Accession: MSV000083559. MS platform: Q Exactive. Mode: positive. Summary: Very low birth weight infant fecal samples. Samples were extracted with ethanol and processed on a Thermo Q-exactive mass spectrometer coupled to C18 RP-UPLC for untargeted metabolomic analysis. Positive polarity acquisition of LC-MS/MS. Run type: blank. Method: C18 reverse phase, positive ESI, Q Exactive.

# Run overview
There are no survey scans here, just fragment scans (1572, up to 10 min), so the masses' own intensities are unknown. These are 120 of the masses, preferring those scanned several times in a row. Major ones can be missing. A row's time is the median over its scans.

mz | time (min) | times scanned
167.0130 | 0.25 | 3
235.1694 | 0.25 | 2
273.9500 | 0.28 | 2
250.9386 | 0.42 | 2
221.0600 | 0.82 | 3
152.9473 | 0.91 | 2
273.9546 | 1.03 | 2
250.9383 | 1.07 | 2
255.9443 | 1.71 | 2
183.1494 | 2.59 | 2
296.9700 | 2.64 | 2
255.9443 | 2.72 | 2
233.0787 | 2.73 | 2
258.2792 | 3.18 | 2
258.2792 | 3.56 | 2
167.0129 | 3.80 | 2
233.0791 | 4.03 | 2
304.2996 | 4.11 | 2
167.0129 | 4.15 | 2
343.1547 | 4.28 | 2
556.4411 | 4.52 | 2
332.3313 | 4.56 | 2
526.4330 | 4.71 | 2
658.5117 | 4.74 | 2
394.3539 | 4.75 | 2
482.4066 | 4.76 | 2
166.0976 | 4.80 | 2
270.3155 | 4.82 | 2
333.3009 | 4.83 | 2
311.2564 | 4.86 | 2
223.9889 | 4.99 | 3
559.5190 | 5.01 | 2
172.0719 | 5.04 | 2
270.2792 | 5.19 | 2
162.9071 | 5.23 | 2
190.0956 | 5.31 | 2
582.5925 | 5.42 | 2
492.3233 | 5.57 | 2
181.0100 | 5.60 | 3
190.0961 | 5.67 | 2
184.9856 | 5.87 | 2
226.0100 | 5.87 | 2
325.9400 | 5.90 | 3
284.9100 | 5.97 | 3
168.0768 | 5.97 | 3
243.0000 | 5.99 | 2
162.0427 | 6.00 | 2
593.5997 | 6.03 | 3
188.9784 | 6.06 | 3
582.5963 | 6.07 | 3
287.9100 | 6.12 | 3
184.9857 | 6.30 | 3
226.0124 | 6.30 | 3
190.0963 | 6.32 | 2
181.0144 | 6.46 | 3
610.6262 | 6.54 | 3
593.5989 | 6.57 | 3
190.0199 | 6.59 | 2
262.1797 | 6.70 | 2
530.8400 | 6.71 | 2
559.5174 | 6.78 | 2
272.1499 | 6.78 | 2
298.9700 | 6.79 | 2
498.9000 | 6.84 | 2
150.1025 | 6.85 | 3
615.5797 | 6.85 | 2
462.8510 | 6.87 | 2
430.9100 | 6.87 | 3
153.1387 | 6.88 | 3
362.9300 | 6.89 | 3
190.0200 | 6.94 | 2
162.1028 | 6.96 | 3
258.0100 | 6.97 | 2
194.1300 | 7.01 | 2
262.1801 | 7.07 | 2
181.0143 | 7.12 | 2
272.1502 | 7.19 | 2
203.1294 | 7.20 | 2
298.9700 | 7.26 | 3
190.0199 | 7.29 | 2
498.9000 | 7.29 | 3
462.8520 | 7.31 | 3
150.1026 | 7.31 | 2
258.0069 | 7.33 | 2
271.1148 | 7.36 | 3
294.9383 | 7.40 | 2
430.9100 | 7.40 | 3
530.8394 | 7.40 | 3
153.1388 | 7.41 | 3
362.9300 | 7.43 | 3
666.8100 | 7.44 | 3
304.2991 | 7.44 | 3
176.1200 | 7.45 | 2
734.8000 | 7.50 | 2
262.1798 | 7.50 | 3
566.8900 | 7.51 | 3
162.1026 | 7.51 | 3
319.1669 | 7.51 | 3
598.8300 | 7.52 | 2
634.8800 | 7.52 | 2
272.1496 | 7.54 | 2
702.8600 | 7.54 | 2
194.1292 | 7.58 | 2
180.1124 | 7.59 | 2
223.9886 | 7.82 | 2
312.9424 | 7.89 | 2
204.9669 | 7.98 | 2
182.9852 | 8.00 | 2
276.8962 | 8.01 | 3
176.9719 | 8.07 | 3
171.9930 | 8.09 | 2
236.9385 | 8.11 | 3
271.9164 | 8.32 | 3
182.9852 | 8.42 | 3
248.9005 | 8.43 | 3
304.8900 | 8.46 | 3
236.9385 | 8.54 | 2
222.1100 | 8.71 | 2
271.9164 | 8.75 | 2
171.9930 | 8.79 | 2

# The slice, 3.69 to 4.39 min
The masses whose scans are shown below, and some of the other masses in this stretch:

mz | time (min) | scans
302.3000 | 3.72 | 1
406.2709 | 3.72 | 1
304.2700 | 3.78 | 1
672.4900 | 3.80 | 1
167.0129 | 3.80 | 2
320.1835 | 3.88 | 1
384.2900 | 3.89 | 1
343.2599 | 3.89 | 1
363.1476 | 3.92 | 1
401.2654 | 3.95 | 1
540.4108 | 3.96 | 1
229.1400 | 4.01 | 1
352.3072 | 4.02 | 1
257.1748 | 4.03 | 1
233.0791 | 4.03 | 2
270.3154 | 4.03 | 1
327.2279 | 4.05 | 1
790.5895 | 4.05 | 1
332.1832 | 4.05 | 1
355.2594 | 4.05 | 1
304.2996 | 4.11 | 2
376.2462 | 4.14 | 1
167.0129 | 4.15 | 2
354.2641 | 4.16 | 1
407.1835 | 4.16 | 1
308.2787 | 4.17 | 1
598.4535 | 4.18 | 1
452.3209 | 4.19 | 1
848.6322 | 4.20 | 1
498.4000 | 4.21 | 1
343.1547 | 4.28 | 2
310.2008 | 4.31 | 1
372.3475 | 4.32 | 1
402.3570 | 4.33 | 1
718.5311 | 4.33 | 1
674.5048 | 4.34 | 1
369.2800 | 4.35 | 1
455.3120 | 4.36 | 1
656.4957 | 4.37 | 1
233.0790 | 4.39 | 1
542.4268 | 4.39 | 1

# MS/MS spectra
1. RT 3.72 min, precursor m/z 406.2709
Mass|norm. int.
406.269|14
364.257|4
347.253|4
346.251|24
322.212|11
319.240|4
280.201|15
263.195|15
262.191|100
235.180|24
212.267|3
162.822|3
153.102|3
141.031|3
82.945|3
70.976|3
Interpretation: Composition C22H36N3O4+; not identified further.

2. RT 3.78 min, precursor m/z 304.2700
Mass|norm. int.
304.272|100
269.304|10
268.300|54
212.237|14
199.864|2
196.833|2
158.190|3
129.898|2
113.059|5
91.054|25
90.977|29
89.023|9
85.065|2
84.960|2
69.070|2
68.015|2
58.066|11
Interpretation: By mass alone: 158.190 C10H24N+, 91.054 C7H7+, 89.023 C3H5O3+, 58.066 C3H8N+. Often a marker: 91.054 (benzyl or tropylium); isomers are possible. No confident formula. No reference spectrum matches.

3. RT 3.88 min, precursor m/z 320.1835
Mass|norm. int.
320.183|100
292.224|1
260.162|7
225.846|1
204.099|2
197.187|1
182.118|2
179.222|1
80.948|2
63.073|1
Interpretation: Composition C16H27NNaO4+; not identified further.
Structure candidates for C16H27NO4 [M+Na]+, most likely first:
- CCCCCC(=O)OC1CC2CC(OC(C)=O)C(C1)N2C 0.16
- not listed 0.84

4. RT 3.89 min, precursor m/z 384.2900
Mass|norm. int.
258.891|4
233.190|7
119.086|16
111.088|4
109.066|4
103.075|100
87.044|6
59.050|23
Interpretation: Fragment formulas: 119.086 C9H11+, 103.075 C5H11O2+, 59.050 C3H7O+. Best ion formula, uncertain: C25H38NO2+.

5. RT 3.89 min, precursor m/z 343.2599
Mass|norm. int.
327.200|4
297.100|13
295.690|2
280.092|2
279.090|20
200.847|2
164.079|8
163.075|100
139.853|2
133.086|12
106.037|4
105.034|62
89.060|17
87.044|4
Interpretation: Likely formula C18H31NO4 ([M+NH4]+, ion C18H35N2O4+).

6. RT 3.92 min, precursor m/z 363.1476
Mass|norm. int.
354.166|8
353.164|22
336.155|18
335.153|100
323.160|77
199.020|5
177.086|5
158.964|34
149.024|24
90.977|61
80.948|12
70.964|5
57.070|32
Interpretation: Mass differences fit CO to 335.153. By mass alone: 57.070 C4H9+. No confident formula. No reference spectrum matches.

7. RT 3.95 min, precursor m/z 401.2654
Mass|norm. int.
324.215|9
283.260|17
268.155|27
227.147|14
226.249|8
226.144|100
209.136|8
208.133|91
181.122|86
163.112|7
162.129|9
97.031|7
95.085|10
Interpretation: Best ion formula, uncertain: C20H37N2O6+.

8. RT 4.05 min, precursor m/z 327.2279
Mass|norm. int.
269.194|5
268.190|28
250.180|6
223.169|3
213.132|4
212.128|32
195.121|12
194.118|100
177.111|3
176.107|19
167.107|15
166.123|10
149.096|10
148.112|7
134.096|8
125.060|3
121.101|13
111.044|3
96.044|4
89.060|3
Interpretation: Likely formula C17H27NO4 ([M+NH4]+, ion C17H31N2O4+).

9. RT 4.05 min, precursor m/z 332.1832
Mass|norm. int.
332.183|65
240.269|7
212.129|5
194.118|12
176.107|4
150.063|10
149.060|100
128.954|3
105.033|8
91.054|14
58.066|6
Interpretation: Comes out with scan 8, and together they fit one molecule, C17H27NO4, as [M+NH4]+ there and [M+Na]+ here. The ion is then C17H27NNaO4+.

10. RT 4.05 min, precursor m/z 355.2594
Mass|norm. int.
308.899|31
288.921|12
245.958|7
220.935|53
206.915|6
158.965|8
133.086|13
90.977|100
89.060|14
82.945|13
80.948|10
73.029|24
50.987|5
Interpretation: By mass alone: 89.060 C4H9O2+, 73.029 C3H5O2+. No confident formula. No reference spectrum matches.

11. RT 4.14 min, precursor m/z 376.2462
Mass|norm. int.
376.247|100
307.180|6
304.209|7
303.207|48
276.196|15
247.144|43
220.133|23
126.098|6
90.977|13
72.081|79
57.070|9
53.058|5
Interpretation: Composition C20H35NNaO4+; not identified further. Another ion of the same compound would help confirm this.

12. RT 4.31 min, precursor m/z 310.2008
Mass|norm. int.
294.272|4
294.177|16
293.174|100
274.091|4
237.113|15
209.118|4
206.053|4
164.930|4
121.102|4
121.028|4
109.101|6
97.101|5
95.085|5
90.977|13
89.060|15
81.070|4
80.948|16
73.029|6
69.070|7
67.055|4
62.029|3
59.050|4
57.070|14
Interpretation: Assigned ions: 293.174 C17H25O4+, 237.113 C13H17O4+, 69.070 C5H9+, 57.070 C4H9+. Likely formula C17H24O4 ([M+NH4]+, ion C17H28NO4+).

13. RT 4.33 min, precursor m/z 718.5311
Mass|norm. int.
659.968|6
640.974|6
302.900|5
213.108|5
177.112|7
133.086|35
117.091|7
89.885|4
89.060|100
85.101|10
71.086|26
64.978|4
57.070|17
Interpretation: Assigned product ions: 133.086 C6H13O3+, 89.060 C4H9O2+, 71.086 C5H11+. Likely formula C35H72O13 ([M+NH4]+, ion C35H76NO13+). Likely class: Organooxygen compounds.
Structure candidates for C35H72O13 [M+NH4]+, most likely first:
- CCCCCCCCCCCOCCOCCOCCOCCOCCOCCOCCOCCOCCOCCOCCOCCO 0.48
- not listed 0.52

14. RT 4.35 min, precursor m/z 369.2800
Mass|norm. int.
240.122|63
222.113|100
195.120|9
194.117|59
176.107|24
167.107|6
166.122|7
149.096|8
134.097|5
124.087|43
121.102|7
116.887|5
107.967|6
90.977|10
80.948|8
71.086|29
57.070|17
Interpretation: By mass alone: 149.096 C10H13O+, 134.097 C9H12N+, 121.102 C9H13+, 71.086 C5H11+, 57.070 C4H9+. No confident formula. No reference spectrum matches.

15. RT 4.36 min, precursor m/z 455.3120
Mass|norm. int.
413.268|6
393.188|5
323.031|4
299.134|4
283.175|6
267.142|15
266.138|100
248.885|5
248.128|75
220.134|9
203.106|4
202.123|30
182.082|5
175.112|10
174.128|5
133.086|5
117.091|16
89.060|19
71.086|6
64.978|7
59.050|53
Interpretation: By mass alone: 174.128 C12H16N+, 89.060 C4H9O2+, 71.086 C5H11+, 59.050 C3H7O+. Often a marker: 89.060 (polyethylene glycol unit); isomers are possible. Formula candidates: C24H43N2O6+, score 0.39. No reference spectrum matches.

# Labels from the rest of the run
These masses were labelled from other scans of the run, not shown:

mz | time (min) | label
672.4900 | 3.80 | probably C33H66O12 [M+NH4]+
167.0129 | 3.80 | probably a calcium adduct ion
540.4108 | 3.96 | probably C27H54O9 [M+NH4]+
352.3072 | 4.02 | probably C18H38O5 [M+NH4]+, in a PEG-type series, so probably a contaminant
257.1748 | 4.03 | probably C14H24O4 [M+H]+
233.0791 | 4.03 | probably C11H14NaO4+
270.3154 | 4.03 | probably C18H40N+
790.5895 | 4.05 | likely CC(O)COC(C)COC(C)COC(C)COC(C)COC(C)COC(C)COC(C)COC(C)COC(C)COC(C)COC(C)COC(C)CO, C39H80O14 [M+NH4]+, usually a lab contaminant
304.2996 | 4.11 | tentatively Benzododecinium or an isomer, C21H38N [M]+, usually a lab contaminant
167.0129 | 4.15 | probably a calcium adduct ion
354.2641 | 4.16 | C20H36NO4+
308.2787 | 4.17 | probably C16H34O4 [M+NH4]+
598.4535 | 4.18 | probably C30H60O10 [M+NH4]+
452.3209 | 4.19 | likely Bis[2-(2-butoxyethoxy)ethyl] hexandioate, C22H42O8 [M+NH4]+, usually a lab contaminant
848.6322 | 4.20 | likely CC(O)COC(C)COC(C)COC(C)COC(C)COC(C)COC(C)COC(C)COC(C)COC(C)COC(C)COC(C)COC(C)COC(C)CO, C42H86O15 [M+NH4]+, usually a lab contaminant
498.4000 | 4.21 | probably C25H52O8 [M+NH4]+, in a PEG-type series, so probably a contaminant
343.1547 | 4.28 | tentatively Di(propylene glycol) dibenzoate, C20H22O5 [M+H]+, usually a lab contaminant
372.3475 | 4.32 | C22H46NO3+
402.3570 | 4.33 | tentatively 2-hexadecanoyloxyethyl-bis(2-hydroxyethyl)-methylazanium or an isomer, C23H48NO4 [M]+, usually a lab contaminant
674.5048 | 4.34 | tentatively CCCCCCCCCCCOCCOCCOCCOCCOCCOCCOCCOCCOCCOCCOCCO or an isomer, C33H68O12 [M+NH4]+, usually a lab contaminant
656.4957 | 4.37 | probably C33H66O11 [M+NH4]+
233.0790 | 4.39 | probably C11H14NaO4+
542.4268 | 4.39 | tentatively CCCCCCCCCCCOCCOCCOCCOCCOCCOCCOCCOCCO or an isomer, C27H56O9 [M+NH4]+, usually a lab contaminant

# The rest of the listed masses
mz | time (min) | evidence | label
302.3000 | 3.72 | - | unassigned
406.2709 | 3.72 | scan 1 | C22H36N3O4+
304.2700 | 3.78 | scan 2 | unassigned
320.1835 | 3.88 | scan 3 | C16H27NNaO4+
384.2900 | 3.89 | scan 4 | tentatively C25H38NO2+
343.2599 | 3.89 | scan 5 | probably C18H31NO4 [M+NH4]+
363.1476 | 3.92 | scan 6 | unassigned
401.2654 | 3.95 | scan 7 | tentatively C20H37N2O6+
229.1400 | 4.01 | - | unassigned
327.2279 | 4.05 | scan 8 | probably C17H27NO4 [M+NH4]+
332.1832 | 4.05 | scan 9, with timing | probably [M+Na]+ of the molecule that gives 327.2279 (C17H27NO4)
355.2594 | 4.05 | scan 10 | unassigned
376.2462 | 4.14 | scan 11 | probably C20H35NNaO4+
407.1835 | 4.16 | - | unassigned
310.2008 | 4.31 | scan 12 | probably C17H24O4 [M+NH4]+
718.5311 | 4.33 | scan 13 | probably C35H72O13 [M+NH4]+, in a PEG-type series, so probably a contaminant
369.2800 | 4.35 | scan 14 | unassigned
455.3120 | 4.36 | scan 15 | unassigned

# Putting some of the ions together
- At 4.05 min, 2 masses probably come from one molecule, C17H27NO4: 327.2279 [M+NH4]+ and 332.1832 [M+Na]+.